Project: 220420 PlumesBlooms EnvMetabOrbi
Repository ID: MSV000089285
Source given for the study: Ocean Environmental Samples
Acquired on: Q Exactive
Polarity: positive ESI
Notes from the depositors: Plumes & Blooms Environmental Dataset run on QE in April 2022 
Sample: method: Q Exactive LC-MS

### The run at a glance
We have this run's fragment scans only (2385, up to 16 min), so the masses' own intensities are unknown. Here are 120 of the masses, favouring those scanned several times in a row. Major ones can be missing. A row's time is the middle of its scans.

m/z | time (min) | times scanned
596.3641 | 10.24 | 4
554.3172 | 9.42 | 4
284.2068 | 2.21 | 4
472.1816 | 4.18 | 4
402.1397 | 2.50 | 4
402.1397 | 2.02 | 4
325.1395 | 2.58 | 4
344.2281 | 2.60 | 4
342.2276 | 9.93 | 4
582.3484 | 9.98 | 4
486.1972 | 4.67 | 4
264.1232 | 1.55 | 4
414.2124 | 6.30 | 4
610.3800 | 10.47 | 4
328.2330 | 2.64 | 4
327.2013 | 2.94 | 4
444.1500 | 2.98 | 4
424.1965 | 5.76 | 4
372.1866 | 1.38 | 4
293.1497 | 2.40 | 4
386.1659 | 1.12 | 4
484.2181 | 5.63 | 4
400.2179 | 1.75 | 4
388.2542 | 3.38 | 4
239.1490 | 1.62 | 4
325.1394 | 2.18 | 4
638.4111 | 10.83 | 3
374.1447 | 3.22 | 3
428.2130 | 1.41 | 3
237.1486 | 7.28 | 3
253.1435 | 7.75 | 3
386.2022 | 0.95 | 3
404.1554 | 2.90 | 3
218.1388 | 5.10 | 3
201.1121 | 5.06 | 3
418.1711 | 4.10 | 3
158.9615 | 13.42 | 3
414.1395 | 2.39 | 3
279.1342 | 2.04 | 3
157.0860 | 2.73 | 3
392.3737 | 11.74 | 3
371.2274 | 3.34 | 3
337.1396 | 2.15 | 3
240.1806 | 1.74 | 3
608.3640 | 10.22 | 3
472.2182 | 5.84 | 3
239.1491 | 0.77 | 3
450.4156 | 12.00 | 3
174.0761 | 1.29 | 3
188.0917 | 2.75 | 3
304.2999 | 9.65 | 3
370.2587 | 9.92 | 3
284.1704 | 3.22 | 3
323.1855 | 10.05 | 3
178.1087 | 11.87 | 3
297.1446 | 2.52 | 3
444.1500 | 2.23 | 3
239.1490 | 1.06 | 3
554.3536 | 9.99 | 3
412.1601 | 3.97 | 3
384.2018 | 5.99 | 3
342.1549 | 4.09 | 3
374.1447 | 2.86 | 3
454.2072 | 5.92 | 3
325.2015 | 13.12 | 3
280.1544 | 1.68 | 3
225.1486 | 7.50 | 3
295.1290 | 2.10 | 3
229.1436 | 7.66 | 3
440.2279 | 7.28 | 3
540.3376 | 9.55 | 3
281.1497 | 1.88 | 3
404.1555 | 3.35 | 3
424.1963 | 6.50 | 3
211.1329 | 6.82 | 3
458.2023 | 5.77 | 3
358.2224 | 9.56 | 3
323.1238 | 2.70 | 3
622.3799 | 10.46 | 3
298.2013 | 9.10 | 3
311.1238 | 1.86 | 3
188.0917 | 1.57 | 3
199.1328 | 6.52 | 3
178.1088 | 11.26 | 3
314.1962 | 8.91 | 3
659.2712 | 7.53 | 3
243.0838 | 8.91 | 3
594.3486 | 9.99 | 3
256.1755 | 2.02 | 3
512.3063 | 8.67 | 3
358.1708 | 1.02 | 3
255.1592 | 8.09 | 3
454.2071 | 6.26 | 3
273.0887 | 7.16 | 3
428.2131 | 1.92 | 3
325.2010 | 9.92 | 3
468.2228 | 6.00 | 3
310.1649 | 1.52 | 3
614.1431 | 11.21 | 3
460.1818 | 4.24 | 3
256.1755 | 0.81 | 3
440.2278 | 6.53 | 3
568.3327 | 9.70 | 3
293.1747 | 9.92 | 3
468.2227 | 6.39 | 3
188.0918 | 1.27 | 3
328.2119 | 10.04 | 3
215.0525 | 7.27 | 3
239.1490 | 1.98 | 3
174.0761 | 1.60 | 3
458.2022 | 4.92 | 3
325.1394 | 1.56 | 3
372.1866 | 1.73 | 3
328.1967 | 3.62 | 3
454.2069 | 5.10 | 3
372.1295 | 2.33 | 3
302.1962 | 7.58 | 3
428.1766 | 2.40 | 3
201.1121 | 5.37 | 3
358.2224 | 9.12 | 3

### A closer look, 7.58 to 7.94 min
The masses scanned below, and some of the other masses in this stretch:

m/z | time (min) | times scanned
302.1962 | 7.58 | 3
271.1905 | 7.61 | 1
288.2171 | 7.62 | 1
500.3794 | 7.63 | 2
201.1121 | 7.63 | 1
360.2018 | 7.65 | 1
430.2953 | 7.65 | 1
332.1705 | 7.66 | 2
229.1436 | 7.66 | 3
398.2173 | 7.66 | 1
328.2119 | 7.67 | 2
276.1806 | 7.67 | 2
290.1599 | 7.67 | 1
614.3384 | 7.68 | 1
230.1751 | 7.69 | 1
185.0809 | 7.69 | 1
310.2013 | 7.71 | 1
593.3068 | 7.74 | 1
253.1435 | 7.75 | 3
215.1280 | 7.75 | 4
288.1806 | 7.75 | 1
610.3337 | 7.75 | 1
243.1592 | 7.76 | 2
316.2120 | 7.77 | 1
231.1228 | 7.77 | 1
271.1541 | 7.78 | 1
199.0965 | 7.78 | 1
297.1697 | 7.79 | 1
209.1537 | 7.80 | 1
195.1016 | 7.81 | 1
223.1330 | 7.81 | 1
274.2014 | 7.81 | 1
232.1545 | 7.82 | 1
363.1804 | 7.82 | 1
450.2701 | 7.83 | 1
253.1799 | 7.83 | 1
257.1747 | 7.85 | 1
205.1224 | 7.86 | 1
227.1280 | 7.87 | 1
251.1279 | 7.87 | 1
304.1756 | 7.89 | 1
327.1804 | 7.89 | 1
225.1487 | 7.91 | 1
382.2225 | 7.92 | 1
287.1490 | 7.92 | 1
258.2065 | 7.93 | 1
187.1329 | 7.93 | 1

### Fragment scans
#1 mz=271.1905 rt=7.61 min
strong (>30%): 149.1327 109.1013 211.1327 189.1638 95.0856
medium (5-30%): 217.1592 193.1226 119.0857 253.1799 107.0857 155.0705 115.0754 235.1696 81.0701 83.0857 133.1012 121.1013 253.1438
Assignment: Ion formula C15H27O4+; adduct and structure open. (p = 1.00).
Annotated peaks: 81.0701 C6H9+; 83.0857 C6H11+; 95.0856 C7H11+; 107.0857 C8H11+; 109.1013 C8H13+; 115.0754 C6H11O2+; 119.0857 C9H11+; 121.1013 C9H13+; 133.1012 C10H13+; 149.1327 C11H17+; 155.0705 C8H11O3+; 189.1638 C14H21+; 193.1226 C12H17O2+; 211.1327 C12H19O3+; 217.1592 C15H21O+; 235.1696 C15H23O2+; 253.1799 C15H25O3+

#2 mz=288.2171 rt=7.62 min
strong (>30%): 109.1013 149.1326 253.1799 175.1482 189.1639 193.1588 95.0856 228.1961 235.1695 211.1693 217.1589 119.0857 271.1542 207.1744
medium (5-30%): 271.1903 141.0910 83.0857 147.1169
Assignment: Ion formula C15H30NO4+; adduct and structure open. (p = 1.00).
Annotated peaks: 83.0857 C6H11+; 95.0856 C7H11+; 109.1013 C8H13+; 119.0857 C9H11+; 141.0910 C8H13O2+; 147.1169 C11H15+; 149.1326 C11H17+; 175.1482 C13H19+; 189.1639 C14H21+; 193.1588 C13H21O+; 207.1744 C14H23O+; 211.1693 C13H23O2+; 217.1589 C15H21O+; 228.1961 C13H26NO2+; 235.1695 C15H23O2+; 253.1799 C15H25O3+; 271.1903 C15H27O4+

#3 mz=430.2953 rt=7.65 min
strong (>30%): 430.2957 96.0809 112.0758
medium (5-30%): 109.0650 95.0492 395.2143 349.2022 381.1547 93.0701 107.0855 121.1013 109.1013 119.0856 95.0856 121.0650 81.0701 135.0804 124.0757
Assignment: Ion formula C26H40NO4+; adduct and structure open. (p = 0.98).
Annotated peaks: 81.0701 C6H9+; 93.0701 C7H9+; 95.0492 C6H7O+; 95.0856 C7H11+; 96.0809 C6H10N+; 107.0855 C8H11+; 109.0650 C7H9O+; 109.1013 C8H13+; 112.0758 C6H10NO+; 119.0856 C9H11+; 121.0650 C8H9O+; 121.1013 C9H13+; 124.0757 C7H10NO+; 135.0804 C9H11O+; 430.2957 C26H40NO4+ (precursor)

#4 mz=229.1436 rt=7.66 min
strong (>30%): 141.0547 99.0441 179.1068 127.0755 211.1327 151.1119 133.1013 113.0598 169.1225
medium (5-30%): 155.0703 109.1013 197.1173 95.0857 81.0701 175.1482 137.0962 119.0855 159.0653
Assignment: C12H21O4+; most likely C12H20O4 as [M+H]+. No structure assigned. (p = 0.71).
Annotated peaks: 81.0701 C6H9+; 95.0857 C7H11+; 99.0441 C5H7O2+; 109.1013 C8H13+; 113.0598 C6H9O2+; 119.0855 C9H11+; 127.0755 C7H11O2+; 133.1013 C10H13+; 137.0962 C9H13O+; 141.0547 C7H9O3+; 151.1119 C10H15O+; 155.0703 C8H11O3+; 159.0653 C7H11O4+; 169.1225 C10H17O2+; 179.1068 C11H15O2+; 197.1173 C11H17O3+; 211.1327 C12H19O3+

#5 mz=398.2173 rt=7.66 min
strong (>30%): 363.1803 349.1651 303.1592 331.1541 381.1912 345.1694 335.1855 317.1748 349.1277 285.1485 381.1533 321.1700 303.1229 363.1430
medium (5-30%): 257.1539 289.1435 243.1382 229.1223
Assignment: C20H32NO7+; most likely C20H28O7 as [M+NH4]+. No structure assigned. (p = 0.98).
Annotated peaks: 257.1539 C17H21O2+; 285.1485 C18H21O3+; 289.1435 C17H21O4+; 303.1229 C17H19O5+; 303.1592 C18H23O4+; 317.1748 C19H25O4+; 321.1700 C18H25O5+; 331.1541 C19H23O5+; 335.1855 C19H27O5+; 345.1694 C20H25O5+; 349.1651 C19H25O6+; 363.1803 C20H27O6+; 381.1912 C20H29O7+

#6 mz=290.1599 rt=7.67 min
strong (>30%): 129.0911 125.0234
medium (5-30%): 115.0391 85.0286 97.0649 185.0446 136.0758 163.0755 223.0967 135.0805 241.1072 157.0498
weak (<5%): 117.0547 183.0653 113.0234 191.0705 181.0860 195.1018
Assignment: C13H24NO6+; most likely C13H20O6 as [M+NH4]+. No structure assigned. (p = 0.97).
Annotated peaks: 85.0286 C4H5O2+; 97.0649 C6H9O+; 113.0234 C5H5O3+; 115.0391 C5H7O3+; 117.0547 C5H9O3+; 125.0234 C6H5O3+; 129.0911 C7H13O2+; 135.0805 C9H11O+; 157.0498 C7H9O4+; 163.0755 C10H11O2+; 181.0860 C10H13O3+; 191.0705 C11H11O3+; 195.1018 C11H15O3+; 223.0967 C12H15O4+; 241.1072 C12H17O5+

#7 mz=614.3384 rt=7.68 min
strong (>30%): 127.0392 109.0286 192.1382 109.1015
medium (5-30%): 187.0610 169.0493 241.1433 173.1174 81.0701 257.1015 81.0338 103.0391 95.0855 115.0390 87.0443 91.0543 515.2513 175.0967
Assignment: Best ion formula, uncertain: C27H52NO14+. (p = 0.57).
Annotated peaks: 81.0338 C5H5O+; 81.0701 C6H9+; 87.0443 C4H7O2+; 91.0543 C7H7+; 95.0855 C7H11+; 103.0391 C4H7O3+; 109.0286 C6H5O2+; 109.1015 C8H13+; 115.0390 C5H7O3+; 127.0392 C6H7O3+; 169.0493 C8H9O4+; 173.1174 C9H17O3+; 175.0967 C8H15O4+; 187.0610 C8H11O5+; 192.1382 C12H18NO+; 241.1433 C13H21O4+; 257.1015 C12H17O6+

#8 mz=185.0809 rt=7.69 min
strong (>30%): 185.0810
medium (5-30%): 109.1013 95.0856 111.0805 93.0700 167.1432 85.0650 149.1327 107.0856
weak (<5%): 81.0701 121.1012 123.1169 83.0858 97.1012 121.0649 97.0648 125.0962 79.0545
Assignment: C9H13O4+; most likely C9H12O4 as [M+H]+. No structure assigned. (p = 0.99).
Annotated peaks: 79.0545 C6H7+; 81.0701 C6H9+; 83.0858 C6H11+; 85.0650 C5H9O+; 93.0700 C7H9+; 95.0856 C7H11+; 97.0648 C6H9O+; 97.1012 C7H13+; 107.0856 C8H11+; 111.0805 C7H11O+; 121.0649 C8H9O+; 185.0810 C9H13O4+ (precursor)

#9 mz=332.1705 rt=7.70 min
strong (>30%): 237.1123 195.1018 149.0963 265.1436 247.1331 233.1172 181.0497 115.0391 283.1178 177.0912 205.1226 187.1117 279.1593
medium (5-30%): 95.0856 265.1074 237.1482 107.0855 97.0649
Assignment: Best ion formula, uncertain: C15H26NO7+. (p = 0.76).
Annotated peaks: 95.0856 C7H11+; 97.0649 C6H9O+; 107.0855 C8H11+; 115.0391 C5H7O3+; 149.0963 C10H13O+; 177.0912 C11H13O2+; 181.0497 C9H9O4+; 187.1117 C13H15O+; 195.1018 C11H15O3+; 205.1226 C13H17O2+; 233.1172 C14H17O3+; 237.1123 C13H17O4+; 237.1482 C14H21O3+; 265.1074 C14H17O5+; 283.1178 C14H19O6+

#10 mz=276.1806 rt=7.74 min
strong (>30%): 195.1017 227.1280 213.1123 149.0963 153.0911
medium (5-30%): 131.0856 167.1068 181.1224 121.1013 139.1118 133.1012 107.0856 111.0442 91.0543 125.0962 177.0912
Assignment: Ion formula C13H26NO5+; adduct and structure open. (p = 1.00).
Annotated peaks: 91.0543 C7H7+; 107.0856 C8H11+; 111.0442 C6H7O2+; 121.1013 C9H13+; 125.0962 C8H13O+; 131.0856 C10H11+; 133.1012 C10H13+; 139.1118 C9H15O+; 149.0963 C10H13O+; 167.1068 C10H15O2+; 177.0912 C11H13O2+; 181.1224 C11H17O2+; 195.1017 C11H15O3+; 213.1123 C11H17O4+; 227.1280 C12H19O4+

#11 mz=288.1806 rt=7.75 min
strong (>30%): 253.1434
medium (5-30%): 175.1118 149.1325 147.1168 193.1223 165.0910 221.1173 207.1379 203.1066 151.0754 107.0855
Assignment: C14H26NO5+; most likely C14H22O5 as [M+NH4]+. No structure assigned. (p = 0.99).
Annotated peaks: 107.0855 C8H11+; 147.1168 C11H15+; 149.1325 C11H17+; 151.0754 C9H11O2+; 175.1118 C12H15O+; 193.1223 C12H17O2+; 203.1066 C13H15O2+; 207.1379 C13H19O2+; 221.1173 C13H17O3+; 253.1434 C14H21O4+

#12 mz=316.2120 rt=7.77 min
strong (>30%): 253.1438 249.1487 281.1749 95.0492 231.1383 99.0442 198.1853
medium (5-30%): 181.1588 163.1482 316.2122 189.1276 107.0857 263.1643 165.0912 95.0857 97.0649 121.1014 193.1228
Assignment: Ion formula C16H30NO5+; adduct and structure open. (p = 1.00).
Annotated peaks: 95.0492 C6H7O+; 95.0857 C7H11+; 97.0649 C6H9O+; 99.0442 C5H7O2+; 107.0857 C8H11+; 121.1014 C9H13+; 163.1482 C12H19+; 165.0912 C10H13O2+; 181.1588 C12H21O+; 189.1276 C13H17O+; 198.1853 C12H24NO+; 231.1383 C15H19O2+; 249.1487 C15H21O3+; 253.1438 C14H21O4+; 263.1643 C16H23O3+; 281.1749 C16H25O4+; 316.2122 C16H30NO5+ (precursor)

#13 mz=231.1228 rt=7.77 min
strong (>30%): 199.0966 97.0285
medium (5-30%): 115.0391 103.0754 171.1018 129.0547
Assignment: C11H19O5+; most likely C11H18O5 as [M+H]+. No structure assigned. (p = 0.86).
Annotated peaks: 97.0285 C5H5O2+; 103.0754 C5H11O2+; 115.0391 C5H7O3+; 129.0547 C6H9O3+; 171.1018 C9H15O3+; 199.0966 C10H15O4+

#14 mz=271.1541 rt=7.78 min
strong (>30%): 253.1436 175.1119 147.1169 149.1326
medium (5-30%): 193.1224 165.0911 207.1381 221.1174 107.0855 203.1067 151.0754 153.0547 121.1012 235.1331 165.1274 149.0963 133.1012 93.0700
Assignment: Elutes with scan 11, and together they fit one molecule, C14H22O5, as [M+NH4]+ there and [M+H]+ here. So this ion is probably C14H23O5+.
Annotated peaks: 93.0700 C7H9+; 107.0855 C8H11+; 121.1012 C9H13+; 133.1012 C10H13+; 147.1169 C11H15+; 149.0963 C10H13O+; 149.1326 C11H17+; 151.0754 C9H11O2+; 153.0547 C8H9O3+; 165.0911 C10H13O2+; 165.1274 C11H17O+; 175.1119 C12H15O+; 193.1224 C12H17O2+; 203.1067 C13H15O2+; 207.1381 C13H19O2+; 221.1174 C13H17O3+; 235.1331 C14H19O3+; 253.1436 C14H21O4+

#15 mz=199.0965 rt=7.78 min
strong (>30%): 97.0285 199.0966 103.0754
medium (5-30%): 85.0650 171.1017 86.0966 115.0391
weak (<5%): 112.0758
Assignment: C10H15O4+; most likely C10H14O4 as [M+H]+. No structure assigned. (p = 0.88).
Annotated peaks: 85.0650 C5H9O+; 97.0285 C5H5O2+; 103.0754 C5H11O2+; 115.0391 C5H7O3+; 171.1017 C9H15O3+; 199.0966 C10H15O4+ (precursor)

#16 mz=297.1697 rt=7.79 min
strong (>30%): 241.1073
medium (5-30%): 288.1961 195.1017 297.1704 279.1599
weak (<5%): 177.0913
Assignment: C16H25O5+; most likely C16H24O5 as [M+H]+. No structure assigned. (p = 0.90).
Annotated peaks: 177.0913 C11H13O2+; 195.1017 C11H15O3+; 241.1073 C12H17O5+; 279.1599 C16H23O4+; 297.1704 C16H25O5+ (precursor)

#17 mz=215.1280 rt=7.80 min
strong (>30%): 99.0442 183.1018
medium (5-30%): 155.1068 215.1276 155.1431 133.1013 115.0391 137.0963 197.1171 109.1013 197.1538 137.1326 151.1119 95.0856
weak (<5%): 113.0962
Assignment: Ion formula C11H19O4+; adduct and structure open. (p = 1.00). Likely class: Keto acids and derivatives.
Annotated peaks: 95.0856 C7H11+; 99.0442 C5H7O2+; 109.1013 C8H13+; 113.0962 C7H13O+; 115.0391 C5H7O3+; 133.1013 C10H13+; 137.0963 C9H13O+; 137.1326 C10H17+; 151.1119 C10H15O+; 155.1068 C9H15O2+; 183.1018 C10H15O3+; 197.1171 C11H17O3+; 215.1276 C11H19O4+ (precursor)

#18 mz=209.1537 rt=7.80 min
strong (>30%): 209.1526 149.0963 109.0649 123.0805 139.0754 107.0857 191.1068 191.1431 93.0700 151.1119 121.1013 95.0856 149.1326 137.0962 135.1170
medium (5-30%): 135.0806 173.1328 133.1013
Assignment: Ion formula C13H21O2+; adduct and structure open. (p = 1.00).
Annotated peaks: 93.0700 C7H9+; 95.0856 C7H11+; 107.0857 C8H11+; 109.0649 C7H9O+; 121.1013 C9H13+; 123.0805 C8H11O+; 133.1013 C10H13+; 135.0806 C9H11O+; 135.1170 C10H15+; 137.0962 C9H13O+; 139.0754 C8H11O2+; 149.0963 C10H13O+; 149.1326 C11H17+; 151.1119 C10H15O+; 173.1328 C13H17+; 191.1431 C13H19O+; 209.1526 C13H21O2+ (precursor)

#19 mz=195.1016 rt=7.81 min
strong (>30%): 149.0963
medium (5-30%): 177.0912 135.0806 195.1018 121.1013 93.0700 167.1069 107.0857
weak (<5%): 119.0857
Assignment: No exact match. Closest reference: Terrecyclic Acid, C=C1C(=O)CC2C3CCC(C(=O)O)C12CC3(C)C ([M+H]+ 249.1485), shifted by -54.0470 (-C4H6). Ion C11H15O3+, neutral C11H14O3. Treat the relationship as a lead only.
Annotated peaks: 93.0700 C7H9+; 107.0857 C8H11+; 119.0857 C9H11+; 121.1013 C9H13+; 135.0806 C9H11O+; 149.0963 C10H13O+; 167.1069 C10H15O2+; 177.0912 C11H13O2+; 195.1018 C11H15O3+ (precursor)

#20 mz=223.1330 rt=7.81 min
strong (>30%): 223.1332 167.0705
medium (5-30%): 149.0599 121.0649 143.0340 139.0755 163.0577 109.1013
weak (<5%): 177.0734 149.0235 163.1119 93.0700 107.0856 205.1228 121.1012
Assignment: Ion formula C13H19O3+; adduct and structure open. (p = 1.00).
Annotated peaks: 93.0700 C7H9+; 107.0856 C8H11+; 109.1013 C8H13+; 121.0649 C8H9O+; 121.1012 C9H13+; 139.0755 C8H11O2+; 149.0599 C9H9O2+; 163.1119 C11H15O+; 167.0705 C9H11O3+; 205.1228 C13H17O2+; 223.1332 C13H19O3+ (precursor)

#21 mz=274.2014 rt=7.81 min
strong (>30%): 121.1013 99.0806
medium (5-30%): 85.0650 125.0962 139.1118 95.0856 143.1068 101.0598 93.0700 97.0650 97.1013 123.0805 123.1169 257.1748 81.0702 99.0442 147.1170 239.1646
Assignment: Ion formula C14H28NO4+; adduct and structure open. (p = 0.98).
Annotated peaks: 81.0702 C6H9+; 85.0650 C5H9O+; 93.0700 C7H9+; 95.0856 C7H11+; 97.0650 C6H9O+; 97.1013 C7H13+; 99.0442 C5H7O2+; 99.0806 C6H11O+; 101.0598 C5H9O2+; 121.1013 C9H13+; 123.0805 C8H11O+; 123.1169 C9H15+; 125.0962 C8H13O+; 139.1118 C9H15O+; 143.1068 C8H15O2+; 147.1170 C11H15+; 239.1646 C14H23O3+; 257.1748 C14H25O4+

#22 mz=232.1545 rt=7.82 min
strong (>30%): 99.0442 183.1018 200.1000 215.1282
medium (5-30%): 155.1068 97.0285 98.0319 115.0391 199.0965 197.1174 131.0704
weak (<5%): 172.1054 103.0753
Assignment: C11H22NO4+; most likely C11H18O4 as [M+NH4]+. No structure assigned. (p = 0.95). Likely class: Keto acids and derivatives.
Annotated peaks: 97.0285 C5H5O2+; 99.0442 C5H7O2+; 103.0753 C5H11O2+; 115.0391 C5H7O3+; 131.0704 C6H11O3+; 155.1068 C9H15O2+; 183.1018 C10H15O3+; 197.1174 C11H17O3+; 215.1282 C11H19O4+

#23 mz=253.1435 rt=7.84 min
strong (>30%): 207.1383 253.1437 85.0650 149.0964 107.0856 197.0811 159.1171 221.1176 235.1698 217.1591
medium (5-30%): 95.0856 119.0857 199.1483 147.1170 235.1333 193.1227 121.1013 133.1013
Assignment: Ion formula C14H21O4+; adduct and structure open. (p = 1.00).
Annotated peaks: 85.0650 C5H9O+; 95.0856 C7H11+; 107.0856 C8H11+; 119.0857 C9H11+; 121.1013 C9H13+; 133.1013 C10H13+; 147.1170 C11H15+; 149.0964 C10H13O+; 159.1171 C12H15+; 193.1227 C12H17O2+; 197.0811 C10H13O4+; 207.1383 C13H19O2+; 221.1176 C13H17O3+; 235.1333 C14H19O3+; 253.1437 C14H21O4+ (precursor)

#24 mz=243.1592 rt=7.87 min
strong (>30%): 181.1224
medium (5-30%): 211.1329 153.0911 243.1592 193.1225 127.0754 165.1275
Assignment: C13H23O4+; most likely C13H22O4 as [M+H]+. No structure assigned. (p = 0.72).
Annotated peaks: 127.0754 C7H11O2+; 153.0911 C9H13O2+; 165.1275 C11H17O+; 181.1224 C11H17O2+; 193.1225 C12H17O2+; 211.1329 C12H19O3+; 243.1592 C13H23O4+ (precursor)

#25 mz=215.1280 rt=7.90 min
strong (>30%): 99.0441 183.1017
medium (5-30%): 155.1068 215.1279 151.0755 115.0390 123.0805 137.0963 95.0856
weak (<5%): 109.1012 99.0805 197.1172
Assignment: Ion formula C11H19O4+; adduct and structure open. (p = 1.00). Likely class: Keto acids and derivatives.
Annotated peaks: 95.0856 C7H11+; 99.0441 C5H7O2+; 99.0805 C6H11O+; 109.1012 C8H13+; 115.0390 C5H7O3+; 123.0805 C8H11O+; 137.0963 C9H13O+; 151.0755 C9H11O2+; 155.1068 C9H15O2+; 183.1017 C10H15O3+; 197.1172 C11H17O3+; 215.1279 C11H19O4+ (precursor)

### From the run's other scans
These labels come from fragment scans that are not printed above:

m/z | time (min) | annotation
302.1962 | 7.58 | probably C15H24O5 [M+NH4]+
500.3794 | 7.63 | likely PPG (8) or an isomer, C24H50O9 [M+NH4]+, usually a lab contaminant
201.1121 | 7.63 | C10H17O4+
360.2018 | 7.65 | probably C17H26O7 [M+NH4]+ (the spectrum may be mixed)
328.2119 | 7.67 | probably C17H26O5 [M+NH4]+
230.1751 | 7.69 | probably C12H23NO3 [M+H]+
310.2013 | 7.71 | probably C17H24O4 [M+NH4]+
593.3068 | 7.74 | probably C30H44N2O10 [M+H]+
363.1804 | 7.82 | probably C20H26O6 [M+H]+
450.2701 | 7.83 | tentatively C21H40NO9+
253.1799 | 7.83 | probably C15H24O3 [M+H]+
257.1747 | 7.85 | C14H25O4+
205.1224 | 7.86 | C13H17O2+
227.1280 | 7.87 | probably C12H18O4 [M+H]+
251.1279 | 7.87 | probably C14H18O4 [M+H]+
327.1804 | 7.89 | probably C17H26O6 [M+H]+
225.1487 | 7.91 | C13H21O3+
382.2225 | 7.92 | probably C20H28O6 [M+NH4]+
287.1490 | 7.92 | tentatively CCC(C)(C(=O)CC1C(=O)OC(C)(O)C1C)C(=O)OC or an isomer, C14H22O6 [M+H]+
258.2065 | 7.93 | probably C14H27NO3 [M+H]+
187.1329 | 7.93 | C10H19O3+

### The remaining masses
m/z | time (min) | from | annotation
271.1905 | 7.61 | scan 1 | C15H27O4+
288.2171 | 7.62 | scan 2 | C15H30NO4+
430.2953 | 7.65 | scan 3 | C26H40NO4+
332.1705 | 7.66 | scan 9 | tentatively C15H26NO7+
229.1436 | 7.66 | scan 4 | probably C12H20O4 [M+H]+
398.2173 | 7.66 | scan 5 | probably C20H28O7 [M+NH4]+
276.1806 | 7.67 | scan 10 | C13H26NO5+
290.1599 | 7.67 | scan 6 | probably C13H20O6 [M+NH4]+
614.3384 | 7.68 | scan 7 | tentatively C27H52NO14+
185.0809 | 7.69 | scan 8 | probably C9H12O4 [M+H]+
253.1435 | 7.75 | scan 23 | C14H21O4+
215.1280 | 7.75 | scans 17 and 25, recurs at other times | C11H19O4+ (perhaps background, or a peak's tail)
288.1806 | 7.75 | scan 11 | probably C14H22O5 [M+NH4]+
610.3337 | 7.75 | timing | probably [M+NH4]+ of the molecule that gives 593.3068 (C30H44N2O10)
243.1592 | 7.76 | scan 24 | probably C13H22O4 [M+H]+
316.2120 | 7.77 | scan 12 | C16H30NO5+
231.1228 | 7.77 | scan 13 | probably C11H18O5 [M+H]+
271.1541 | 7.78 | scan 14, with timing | probably [M+H]+ of the molecule that gives 288.1806 (C14H22O5)
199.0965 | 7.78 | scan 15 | probably C10H14O4 [M+H]+
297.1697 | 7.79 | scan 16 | probably C16H24O5 [M+H]+
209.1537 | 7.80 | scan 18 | C13H21O2+
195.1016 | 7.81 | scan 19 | probably C11H14O3 [M+H]+
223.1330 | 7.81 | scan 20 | C13H19O3+
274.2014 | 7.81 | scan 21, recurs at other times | C14H28NO4+ (perhaps background, or a peak's tail)
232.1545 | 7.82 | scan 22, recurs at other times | probably C11H18O4 [M+NH4]+ (perhaps background, or a peak's tail)
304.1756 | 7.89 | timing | probably [M+NH4]+ of the molecule that gives 287.1490 (tentatively CCC(C)(C(=O)CC1C(=O)OC(C)(O)C1C)C(=O)OC or an isomer)

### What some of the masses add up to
- At 7.74 min, 2 masses probably come from one molecule, C30H44N2O10: 593.3068 [M+H]+ and 610.3337 [M+NH4]+.
- At 7.75 min, 2 masses probably come from one molecule, C14H22O5: 288.1806 [M+NH4]+ and 271.1541 [M+H]+.
- At 7.92 min, 2 masses probably come from one molecule, tentatively CCC(C)(C(=O)CC1C(=O)OC(C)(O)C1C)C(=O)OC or an isomer (C14H22O6): 287.1490 [M+H]+ and 304.1756 [M+NH4]+.